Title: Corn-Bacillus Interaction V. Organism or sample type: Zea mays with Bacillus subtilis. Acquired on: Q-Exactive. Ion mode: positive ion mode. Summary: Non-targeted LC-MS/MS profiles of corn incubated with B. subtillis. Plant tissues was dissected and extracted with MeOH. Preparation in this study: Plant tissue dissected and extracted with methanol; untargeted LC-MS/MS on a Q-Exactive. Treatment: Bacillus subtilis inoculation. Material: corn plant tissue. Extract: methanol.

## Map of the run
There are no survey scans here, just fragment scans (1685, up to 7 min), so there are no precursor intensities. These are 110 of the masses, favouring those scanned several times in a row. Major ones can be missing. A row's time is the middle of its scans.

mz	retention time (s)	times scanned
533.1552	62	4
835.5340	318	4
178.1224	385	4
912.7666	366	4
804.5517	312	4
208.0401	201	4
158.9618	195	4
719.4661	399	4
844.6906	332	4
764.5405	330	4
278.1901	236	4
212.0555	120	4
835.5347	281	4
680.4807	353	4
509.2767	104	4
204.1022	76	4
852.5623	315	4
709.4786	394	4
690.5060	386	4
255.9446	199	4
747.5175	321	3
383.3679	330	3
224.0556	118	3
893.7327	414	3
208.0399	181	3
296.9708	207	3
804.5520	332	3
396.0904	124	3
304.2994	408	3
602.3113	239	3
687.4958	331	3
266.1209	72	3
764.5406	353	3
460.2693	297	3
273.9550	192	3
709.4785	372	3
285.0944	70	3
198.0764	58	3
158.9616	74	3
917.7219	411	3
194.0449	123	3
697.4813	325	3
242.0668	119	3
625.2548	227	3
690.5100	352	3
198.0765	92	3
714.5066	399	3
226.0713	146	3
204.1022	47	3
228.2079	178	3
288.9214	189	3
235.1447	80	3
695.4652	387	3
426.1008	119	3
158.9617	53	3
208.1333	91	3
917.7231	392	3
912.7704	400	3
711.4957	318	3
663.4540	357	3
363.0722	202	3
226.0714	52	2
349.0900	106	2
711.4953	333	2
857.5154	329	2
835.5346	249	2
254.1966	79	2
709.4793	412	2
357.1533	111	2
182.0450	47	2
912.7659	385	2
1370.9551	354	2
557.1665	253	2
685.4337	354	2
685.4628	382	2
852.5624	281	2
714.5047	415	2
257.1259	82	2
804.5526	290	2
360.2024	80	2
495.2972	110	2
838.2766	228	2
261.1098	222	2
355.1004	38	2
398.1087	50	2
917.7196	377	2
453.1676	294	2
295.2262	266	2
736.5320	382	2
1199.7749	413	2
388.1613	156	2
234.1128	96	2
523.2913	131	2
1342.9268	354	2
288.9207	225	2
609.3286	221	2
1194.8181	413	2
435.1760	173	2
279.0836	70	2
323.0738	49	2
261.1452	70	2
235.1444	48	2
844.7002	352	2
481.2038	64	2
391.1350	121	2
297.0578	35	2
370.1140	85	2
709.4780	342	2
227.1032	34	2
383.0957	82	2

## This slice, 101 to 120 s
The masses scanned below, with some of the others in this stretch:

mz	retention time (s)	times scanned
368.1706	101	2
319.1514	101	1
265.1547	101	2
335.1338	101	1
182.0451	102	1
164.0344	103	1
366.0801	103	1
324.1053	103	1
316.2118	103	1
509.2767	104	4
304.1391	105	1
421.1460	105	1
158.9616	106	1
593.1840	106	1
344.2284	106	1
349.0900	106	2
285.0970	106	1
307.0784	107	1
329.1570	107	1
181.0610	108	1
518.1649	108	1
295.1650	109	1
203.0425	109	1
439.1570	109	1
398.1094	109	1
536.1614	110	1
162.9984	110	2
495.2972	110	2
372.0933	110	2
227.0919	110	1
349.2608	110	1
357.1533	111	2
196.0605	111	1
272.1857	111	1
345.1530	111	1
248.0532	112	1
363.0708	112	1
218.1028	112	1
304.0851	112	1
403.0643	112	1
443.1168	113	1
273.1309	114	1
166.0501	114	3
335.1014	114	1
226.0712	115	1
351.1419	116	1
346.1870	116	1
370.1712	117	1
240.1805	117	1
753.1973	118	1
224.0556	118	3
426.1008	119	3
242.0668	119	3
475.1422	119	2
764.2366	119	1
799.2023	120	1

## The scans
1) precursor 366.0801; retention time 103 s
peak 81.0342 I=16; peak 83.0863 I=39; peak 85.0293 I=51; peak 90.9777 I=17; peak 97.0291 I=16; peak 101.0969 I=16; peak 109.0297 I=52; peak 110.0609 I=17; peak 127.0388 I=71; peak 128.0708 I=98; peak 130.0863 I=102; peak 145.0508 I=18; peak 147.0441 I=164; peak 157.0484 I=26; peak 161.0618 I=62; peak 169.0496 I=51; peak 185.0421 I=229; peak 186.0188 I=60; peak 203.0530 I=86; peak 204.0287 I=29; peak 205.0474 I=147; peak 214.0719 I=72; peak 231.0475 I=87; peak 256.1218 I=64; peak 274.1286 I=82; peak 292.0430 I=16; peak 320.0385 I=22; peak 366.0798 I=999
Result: Ion C14H17NNaO9+, likely [M+Na]+ of C14H17NO9; structure open. A better scan would help confirm this. (p = 0.85).
Annotated peaks: 366.0798 = C14H17NNaO9+ (precursor); 320.0385 = C12H11NNaO8+ loss of C2H6O; 292.0430 = C11H11NNaO7+ loss of C3H6O2; 231.0475 = C7H12NaO7+; 214.0719 = C9H12NO5+; 205.0474 = C9H10NaO4+; 204.0287 = C10H6NO4+; 203.0530 = C6H12NaO6+; 185.0421 = C6H10NaO5+; 169.0496 = C8H9O4+; 147.0441 = C9H7O2+; 130.0863 = C6H12NO2+; 128.0708 = C6H10NO2+; 127.0388 = C6H7O3+; 110.0609 = C6H8NO+; 101.0969 = C6H13O+; 97.0291 = C5H5O2+; 85.0293 = C4H5O2+; 83.0863 = C6H11+; 81.0342 = C5H5O+

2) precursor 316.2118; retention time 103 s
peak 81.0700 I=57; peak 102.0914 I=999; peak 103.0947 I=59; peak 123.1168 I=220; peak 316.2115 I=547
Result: Ion C16H30NO5+, likely [M+H]+ of C16H29NO5; structure open. (p = 0.92). Class: Fatty Acyls.
Possible structures for C16H29NO5 [M+H]+ (probability): 11% COC(=O)CCC(=O)OCCN1C(C)(C)CC(O)CC1(C)C; 3% CC1(C)CC(OC(=O)CCCC(=O)O)CC(C)(C)N1CCO (in silico); 3% COC(=O)CCC(=O)OC1CC(C)(C)N(CCO)C(C)(C)C1 (in silico); 83% other
Annotated peaks: 316.2115 = C16H30NO5+ (precursor); 123.1168 = C9H15+; 102.0914 = C5H12NO+; 81.0700 = C6H9+

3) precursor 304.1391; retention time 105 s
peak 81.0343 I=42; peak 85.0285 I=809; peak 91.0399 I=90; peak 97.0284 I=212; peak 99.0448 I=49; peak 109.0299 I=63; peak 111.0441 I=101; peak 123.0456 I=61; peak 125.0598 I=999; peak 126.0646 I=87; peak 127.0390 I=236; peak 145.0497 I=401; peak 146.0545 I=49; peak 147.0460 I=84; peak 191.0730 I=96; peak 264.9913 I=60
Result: Ion C13H22NO7+, likely [M+NH4]+ of C13H18O7; structure open. (p = 0.99). Class: Organooxygen compounds.
Possible structures for C13H18O7 [M+NH4]+ (probability): 31% Guaiacol-beta-glucoside, COc1ccccc1OC1OC(CO)C(O)C(O)C1O; 14% Methylarbutin, COc1ccc(OC2OC(CO)C(O)C(O)C2O)cc1; 3% 2-methoxy-6-(2-methoxyphenoxy)oxane-3,4,5-triol, COc1ccccc1OC1OC(OC)C(O)C(O)C1O; 52% other
Annotated peaks: 145.0497 = C6H9O4+; 127.0390 = C6H7O3+; 125.0598 = C7H9O2+; 111.0441 = C6H7O2+; 99.0448 = C5H7O2+; 97.0284 = C5H5O2+; 91.0399 = C3H7O3+; 85.0285 = C4H5O2+; 81.0343 = C5H5O+

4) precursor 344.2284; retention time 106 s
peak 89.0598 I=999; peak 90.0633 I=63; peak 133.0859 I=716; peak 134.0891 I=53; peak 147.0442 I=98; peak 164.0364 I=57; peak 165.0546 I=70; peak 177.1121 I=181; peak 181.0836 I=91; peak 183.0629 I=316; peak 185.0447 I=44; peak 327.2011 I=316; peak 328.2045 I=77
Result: heptaethylene glycol, OCCOCCOCCOCCOCCOCCOCCO; C14H30O8, [M+NH4]+. No standard was run. (p = 0.93). Class: Organooxygen compounds.
Possible structures for C14H30O8 [M+NH4]+ (probability): 93% heptaethylene glycol, OCCOCCOCCOCCOCCOCCOCCO; 7% other
Annotated peaks: 327.2011 = C14H31O8+ loss of NH3; 177.1121 = C8H17O4+; 165.0546 = C9H9O3+; 147.0442 = C9H7O2+; 133.0859 = C6H13O3+; 89.0598 = C4H9O2+

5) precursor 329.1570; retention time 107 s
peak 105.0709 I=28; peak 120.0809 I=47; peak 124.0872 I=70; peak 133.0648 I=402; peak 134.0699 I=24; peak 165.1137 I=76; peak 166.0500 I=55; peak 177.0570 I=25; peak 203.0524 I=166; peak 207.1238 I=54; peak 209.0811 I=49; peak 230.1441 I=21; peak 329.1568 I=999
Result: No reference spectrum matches. No confident formula. By mass alone: 120.0809 C8H10N+, 105.0709 C8H9+.

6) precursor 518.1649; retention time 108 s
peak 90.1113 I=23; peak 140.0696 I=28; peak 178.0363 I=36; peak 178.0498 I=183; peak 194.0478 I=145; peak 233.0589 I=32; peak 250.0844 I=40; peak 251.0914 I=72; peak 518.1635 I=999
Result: Best ion formula, uncertain: C23H29NNaO11+. This ion alone may not settle the call. (p = 0.76).
Annotated peaks: 518.1635 = C23H29NNaO11+ (precursor); 251.0914 = C13H15O5+; 250.0844 = C14H13NNaO2+; 178.0498 = C9H8NO3+

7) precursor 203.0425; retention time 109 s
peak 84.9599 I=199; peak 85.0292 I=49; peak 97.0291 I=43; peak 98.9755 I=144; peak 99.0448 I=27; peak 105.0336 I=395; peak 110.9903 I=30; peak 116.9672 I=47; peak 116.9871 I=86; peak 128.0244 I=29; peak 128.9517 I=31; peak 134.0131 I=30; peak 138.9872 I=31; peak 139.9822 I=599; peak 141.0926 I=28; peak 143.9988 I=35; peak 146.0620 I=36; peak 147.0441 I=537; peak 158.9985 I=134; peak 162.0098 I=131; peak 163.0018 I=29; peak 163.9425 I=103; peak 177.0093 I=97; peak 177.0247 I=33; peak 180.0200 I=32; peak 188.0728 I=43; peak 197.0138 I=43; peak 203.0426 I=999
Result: Likely inorganic or metal-containing ion. A better scan would help confirm this. (p = 0.76)

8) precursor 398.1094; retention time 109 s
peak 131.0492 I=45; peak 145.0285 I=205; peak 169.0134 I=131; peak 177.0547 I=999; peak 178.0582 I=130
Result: Ion C17H20NO10+, likely [M+NH4]+ of C17H16O10; structure open. (p = 0.89). Class: Cinnamic acids and derivatives.
Possible structures for C17H16O10 [M+NH4]+ (probability): 16% COc1cc(C=CC(=O)OC2C(O)C=C(C(=O)O)OC2C(=O)O)ccc1O (in silico); 84% other
Annotated peaks: 177.0547 = C10H9O3+; 169.0134 = C7H5O5+; 145.0285 = C9H5O2+; 131.0492 = C9H7O+

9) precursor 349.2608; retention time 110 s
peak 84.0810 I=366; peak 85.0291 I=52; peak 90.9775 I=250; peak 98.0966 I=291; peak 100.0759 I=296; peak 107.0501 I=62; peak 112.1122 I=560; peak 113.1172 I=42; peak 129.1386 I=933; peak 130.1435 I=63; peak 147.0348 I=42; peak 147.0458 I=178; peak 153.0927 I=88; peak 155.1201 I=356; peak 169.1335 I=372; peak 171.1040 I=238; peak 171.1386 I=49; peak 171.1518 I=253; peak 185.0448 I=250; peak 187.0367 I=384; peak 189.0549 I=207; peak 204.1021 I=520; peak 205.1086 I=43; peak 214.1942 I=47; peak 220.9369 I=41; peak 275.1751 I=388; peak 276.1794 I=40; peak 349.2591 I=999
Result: Best ion formula, uncertain: C19H33N4O2+. (p = 0.61).
Possible structures for C19H32N4O2 [M+H]+ (probability): 9% 8-(4-hydroxyphenyl)-1,5,9,13-tetrazacycloheptadecan-6-one, OC1=NCCCNCCCCNCCCNC(c2ccc(O)cc2)C1 (in silico); 4% 8-(3-hydroxyphenyl)-1,5,9,13-tetrazacycloheptadecan-6-one, O=C1CC(c2cccc(O)c2)NCCCNCCCCNCCCN1; 3% NCCCNCCCCNCCCNC(=O)C=Cc1ccc(O)cc1 (in silico); 84% other
Annotated peaks: 349.2591 = C19H33N4O2+ (precursor); 275.1751 = C16H23N2O2+ loss of C3H10N2; 205.1086 = C10H13N4O+; 204.1021 = C12H14NO2+; 171.1040 = C12H13N+•; 169.1335 = C9H17N2O+; 129.1386 = C7H17N2+; 112.1122 = C7H14N+; 107.0501 = C7H7O+; 100.0759 = C5H10NO+; 98.0966 = C6H12N+; 85.0291 = C4H5O2+; 84.0810 = C5H10N+

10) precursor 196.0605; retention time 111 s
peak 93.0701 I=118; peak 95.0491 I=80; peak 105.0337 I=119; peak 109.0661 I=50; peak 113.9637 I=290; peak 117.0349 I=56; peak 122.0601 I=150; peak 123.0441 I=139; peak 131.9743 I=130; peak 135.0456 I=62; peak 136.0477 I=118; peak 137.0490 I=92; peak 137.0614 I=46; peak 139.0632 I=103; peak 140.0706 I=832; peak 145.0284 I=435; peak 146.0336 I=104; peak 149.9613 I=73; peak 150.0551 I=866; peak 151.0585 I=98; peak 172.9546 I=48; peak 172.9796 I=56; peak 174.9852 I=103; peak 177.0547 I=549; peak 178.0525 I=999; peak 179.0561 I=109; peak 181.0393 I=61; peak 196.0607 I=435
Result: Ion C9H10NO4+, likely [M+H]+ of C9H9NO4; structure open.

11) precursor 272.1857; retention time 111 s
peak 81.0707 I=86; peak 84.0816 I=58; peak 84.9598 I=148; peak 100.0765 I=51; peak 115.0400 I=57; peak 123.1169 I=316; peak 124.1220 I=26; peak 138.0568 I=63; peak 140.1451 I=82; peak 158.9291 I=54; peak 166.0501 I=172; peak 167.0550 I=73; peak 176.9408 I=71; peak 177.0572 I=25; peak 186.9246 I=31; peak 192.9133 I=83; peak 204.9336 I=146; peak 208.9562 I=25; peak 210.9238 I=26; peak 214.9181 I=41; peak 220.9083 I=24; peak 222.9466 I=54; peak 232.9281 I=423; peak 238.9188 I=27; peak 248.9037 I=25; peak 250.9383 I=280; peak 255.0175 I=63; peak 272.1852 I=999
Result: Best ion formula, uncertain: C14H26NO4+.

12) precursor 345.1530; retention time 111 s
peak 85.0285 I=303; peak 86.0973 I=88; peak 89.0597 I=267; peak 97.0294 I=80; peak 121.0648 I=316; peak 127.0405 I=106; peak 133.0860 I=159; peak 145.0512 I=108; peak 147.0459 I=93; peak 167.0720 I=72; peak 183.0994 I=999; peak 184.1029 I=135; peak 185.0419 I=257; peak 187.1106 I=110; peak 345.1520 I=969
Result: Ion C14H26NaO8+, likely [M+Na]+ of C14H26O8; structure open. (p = 0.71).
Annotated peaks: 345.1520 = C14H26NaO8+ (precursor); 185.0419 = C6H10NaO5+; 183.0994 = C8H16NaO3+; 133.0860 = C6H13O3+; 121.0648 = C8H9O+; 97.0294 = C5H5O2+; 89.0597 = C4H9O2+; 85.0285 = C4H5O2+

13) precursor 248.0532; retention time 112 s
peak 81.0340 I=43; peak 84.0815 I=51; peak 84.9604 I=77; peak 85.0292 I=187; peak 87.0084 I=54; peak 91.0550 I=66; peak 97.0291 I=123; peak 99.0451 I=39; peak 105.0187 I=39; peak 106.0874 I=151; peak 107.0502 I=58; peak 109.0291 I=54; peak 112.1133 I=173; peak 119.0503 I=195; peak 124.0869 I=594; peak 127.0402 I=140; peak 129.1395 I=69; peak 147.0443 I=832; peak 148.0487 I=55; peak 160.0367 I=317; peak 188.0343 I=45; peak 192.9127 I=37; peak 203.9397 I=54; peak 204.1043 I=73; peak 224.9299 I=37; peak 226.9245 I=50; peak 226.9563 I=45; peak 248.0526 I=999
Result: Ion C10H11NNaO5+, likely [M+Na]+ of C10H11NO5; structure open. This ion alone may not settle the call. (p = 0.86).
Annotated peaks: 248.0526 = C10H11NNaO5+ (precursor); 188.0343 = C10H6NO3+; 160.0367 = C7H7NNaO2+ loss of C3H4O3; 147.0443 = C9H7O2+; 127.0402 = C7H6NNa+•; 109.0291 = C6H5O2+; 107.0502 = C7H7O+; 105.0187 = C3H5O4+; 99.0451 = C5H7O2+; 97.0291 = C5H5O2+; 91.0550 = C7H7+; 87.0084 = C3H3O3+; 85.0292 = C4H5O2+; 81.0340 = C5H5O+

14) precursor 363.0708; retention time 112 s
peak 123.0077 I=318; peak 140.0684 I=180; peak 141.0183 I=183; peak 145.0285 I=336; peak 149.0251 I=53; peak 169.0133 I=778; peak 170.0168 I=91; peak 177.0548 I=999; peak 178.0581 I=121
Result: Ion C17H15O9+, likely [M+H]+ of C17H14O9; structure open. (p = 0.81).
Annotated peaks: 177.0548 = C10H9O3+; 169.0133 = C7H5O5+; 145.0285 = C9H5O2+; 141.0183 = C6H5O4+

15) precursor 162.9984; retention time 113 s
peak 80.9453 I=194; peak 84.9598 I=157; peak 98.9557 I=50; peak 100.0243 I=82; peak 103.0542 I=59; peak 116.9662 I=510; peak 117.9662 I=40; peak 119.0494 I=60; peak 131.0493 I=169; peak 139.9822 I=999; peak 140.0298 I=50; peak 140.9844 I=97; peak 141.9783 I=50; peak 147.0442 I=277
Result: Likely inorganic or metal-containing ion. (p = 0.80)

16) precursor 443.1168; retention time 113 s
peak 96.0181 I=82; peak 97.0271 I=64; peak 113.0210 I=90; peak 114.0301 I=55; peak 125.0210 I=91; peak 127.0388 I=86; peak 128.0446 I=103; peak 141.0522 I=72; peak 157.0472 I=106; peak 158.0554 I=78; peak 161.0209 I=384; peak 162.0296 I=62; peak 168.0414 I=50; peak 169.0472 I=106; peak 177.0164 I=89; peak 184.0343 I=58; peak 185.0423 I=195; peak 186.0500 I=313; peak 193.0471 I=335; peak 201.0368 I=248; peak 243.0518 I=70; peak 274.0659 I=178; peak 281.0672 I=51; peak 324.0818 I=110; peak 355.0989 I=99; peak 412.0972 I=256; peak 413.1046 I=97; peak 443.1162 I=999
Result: Ion C17H24NaO12+, likely [M+Na]+ of C17H24O12; structure open. (p = 0.81).
Annotated peaks: 443.1162 = C17H24NaO12+ (precursor); 413.1046 = C16H22NaO11+ loss of CH2O; 412.0972 = C16H21NaO11+•; 355.0989 = C14H20NaO9+ loss of C3H4O3; 324.0818 = C13H17NaO8+•; 281.0672 = C13H13O7+; 201.0368 = C6H10NaO6+; 193.0471 = C8H10NaO4+; 185.0423 = C6H10NaO5+; 177.0164 = C7H6NaO4+; 169.0472 = C6H10NaO4+; 168.0414 = C8H8O4+•; 162.0296 = C7H7NaO3+•; 161.0209 = C7H6NaO3+; 157.0472 = C5H10NaO4+; 141.0522 = C5H10NaO3+; 127.0388 = C6H7O3+; 125.0210 = C4H6NaO3+; 113.0210 = C3H6NaO3+; 97.0271 = C3H6NaO2+

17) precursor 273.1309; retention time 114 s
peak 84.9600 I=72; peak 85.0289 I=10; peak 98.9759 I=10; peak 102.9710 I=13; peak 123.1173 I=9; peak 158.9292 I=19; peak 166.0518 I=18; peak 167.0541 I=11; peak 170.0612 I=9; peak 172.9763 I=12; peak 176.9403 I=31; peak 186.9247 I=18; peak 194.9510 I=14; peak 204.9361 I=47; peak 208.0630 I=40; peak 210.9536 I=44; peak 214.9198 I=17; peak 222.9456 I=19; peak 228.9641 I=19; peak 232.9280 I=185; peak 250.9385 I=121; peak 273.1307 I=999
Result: Likely inorganic or metal-containing ion. (p = 0.80)

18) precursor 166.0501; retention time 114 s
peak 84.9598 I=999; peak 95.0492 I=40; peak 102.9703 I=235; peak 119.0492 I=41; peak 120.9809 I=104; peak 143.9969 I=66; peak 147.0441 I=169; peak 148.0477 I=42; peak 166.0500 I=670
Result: Ion formula C8H8NO3+; adduct and structure open. May be an in-source fragment. Some main peaks are unassigned, so the spectrum may be mixed.

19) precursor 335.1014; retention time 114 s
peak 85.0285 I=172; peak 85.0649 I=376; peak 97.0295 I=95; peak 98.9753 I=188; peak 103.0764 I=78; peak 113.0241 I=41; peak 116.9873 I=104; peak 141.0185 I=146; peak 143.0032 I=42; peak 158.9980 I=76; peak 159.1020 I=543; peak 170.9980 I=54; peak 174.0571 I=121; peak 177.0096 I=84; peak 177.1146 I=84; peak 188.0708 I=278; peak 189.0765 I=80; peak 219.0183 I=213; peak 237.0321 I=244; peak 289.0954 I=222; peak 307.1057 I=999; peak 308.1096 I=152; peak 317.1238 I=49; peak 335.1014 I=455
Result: Likely metal adduct ion. (p = 0.57)

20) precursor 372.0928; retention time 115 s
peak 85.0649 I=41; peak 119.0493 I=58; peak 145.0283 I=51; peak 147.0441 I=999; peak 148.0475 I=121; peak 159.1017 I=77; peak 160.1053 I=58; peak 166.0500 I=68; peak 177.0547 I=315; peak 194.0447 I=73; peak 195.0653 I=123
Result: Best ion formula, uncertain: C15H18NO10+. (p = 0.52).
Annotated peaks: 195.0653 = C10H11O4+; 194.0447 = C9H8NO4+; 177.0547 = C10H9O3+; 166.0500 = C8H8NO3+; 147.0441 = C9H7O2+; 145.0283 = C9H5O2+; 119.0493 = C8H7O+; 85.0649 = C5H9O+

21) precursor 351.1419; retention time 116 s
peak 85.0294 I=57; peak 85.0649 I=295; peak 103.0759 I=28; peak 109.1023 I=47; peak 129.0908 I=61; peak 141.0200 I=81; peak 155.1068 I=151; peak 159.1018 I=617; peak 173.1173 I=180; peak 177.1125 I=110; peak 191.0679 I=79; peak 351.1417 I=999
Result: Best ion formula, uncertain: C16H24NaO7+. (p = 0.64).
Annotated peaks: 351.1417 = C16H24NaO7+ (precursor); 191.0679 = C9H12NaO3+; 177.1125 = C8H17O4+; 173.1173 = C9H17O3+; 159.1018 = C8H15O3+; 155.1068 = C9H15O2+; 129.0908 = C7H13O2+; 109.1023 = C8H13+; 103.0759 = C5H11O2+; 85.0649 = C5H9O+; 85.0294 = C4H5O2+

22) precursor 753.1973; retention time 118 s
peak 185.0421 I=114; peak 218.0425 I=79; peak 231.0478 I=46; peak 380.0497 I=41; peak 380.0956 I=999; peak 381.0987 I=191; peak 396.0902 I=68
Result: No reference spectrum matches. Ranked ion formulas (unconfirmed): C35H38NaO17+, score 0.18.

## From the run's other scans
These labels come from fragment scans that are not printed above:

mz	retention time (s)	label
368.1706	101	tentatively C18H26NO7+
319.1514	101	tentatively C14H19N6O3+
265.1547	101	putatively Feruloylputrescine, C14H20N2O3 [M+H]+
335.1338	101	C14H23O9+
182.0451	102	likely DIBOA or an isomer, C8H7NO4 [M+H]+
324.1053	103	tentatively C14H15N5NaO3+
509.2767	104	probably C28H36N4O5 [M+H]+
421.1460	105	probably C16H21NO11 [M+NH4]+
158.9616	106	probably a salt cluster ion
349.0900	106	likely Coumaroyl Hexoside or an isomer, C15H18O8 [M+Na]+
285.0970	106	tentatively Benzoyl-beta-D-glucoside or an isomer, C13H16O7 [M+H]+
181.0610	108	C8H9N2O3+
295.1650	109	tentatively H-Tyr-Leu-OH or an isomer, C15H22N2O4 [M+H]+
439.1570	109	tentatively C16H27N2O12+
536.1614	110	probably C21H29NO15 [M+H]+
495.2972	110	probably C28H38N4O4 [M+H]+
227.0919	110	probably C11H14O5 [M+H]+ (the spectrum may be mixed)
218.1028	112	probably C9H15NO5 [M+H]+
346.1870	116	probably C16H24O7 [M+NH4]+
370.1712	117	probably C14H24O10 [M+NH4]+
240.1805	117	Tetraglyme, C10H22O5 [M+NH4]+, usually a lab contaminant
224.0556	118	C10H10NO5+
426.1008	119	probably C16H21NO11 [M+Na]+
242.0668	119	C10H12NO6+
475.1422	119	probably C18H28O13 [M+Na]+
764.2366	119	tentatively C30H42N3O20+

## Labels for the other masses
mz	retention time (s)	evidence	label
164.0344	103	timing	probably [M+H-H2O]+ of the molecule that gives 182.0451 (likely DIBOA or an isomer)
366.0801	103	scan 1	probably C14H17NO9 [M+Na]+
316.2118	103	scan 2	probably C16H29NO5 [M+H]+
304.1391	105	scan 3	probably C13H18O7 [M+NH4]+
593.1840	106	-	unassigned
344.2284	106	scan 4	heptaethylene glycol, C14H30O8 [M+NH4]+, usually a lab contaminant
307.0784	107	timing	probably [M+Na]+ of the molecule that gives 285.0970 (tentatively Benzoyl-beta-D-glucoside or an isomer)
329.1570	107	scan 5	unassigned
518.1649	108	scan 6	tentatively C23H29NNaO11+
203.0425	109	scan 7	probably an inorganic or metal-containing ion
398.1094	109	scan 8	probably C17H16O10 [M+NH4]+
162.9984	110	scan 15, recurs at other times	probably an inorganic or metal-containing ion (perhaps background, or a peak's tail)
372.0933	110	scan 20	tentatively C15H18NO10+
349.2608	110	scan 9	tentatively C19H33N4O2+
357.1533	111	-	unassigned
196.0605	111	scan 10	probably C9H9NO4 [M+H]+
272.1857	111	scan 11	tentatively C14H26NO4+
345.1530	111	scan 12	probably C14H26O8 [M+Na]+
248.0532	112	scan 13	probably C10H11NO5 [M+Na]+
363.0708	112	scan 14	probably C17H14O9 [M+H]+
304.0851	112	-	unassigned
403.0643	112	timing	probably [M+Na]+ of the molecule that gives 398.1094 (C17H16O10)
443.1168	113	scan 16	probably C17H24O12 [M+Na]+
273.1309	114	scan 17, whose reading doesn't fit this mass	unassigned
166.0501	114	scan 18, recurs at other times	probably C8H8NO3+ (the spectrum may be mixed) (perhaps background, or a peak's tail)
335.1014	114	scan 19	probably a metal adduct ion
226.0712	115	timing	probably [M+H]+ of the molecule that gives 248.0532 (C10H11NO5)
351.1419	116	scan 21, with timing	probably [M+Na]+ of the molecule that gives 346.1870 (C16H24O7)
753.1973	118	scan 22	unassigned
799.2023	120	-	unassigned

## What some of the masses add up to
- At 102 s, 2 masses probably come from one molecule, likely DIBOA or an isomer (C8H7NO4): 182.0451 [M+H]+ and 164.0344 [M+H-H2O]+.
- At 106 s, 2 masses probably come from one molecule, tentatively Benzoyl-beta-D-glucoside or an isomer (C13H16O7): 285.0970 [M+H]+ and 307.0784 [M+Na]+.
- At 109 s, 2 masses probably come from one molecule, C17H16O10: 398.1094 [M+NH4]+ and 403.0643 [M+Na]+.
- At 112 s, 2 masses probably come from one molecule, C10H11NO5: 248.0532 [M+Na]+ and 226.0712 [M+H]+.
- At 116 s, 2 masses probably come from one molecule, C16H24O7: 346.1870 [M+NH4]+ and 351.1419 [M+Na]+.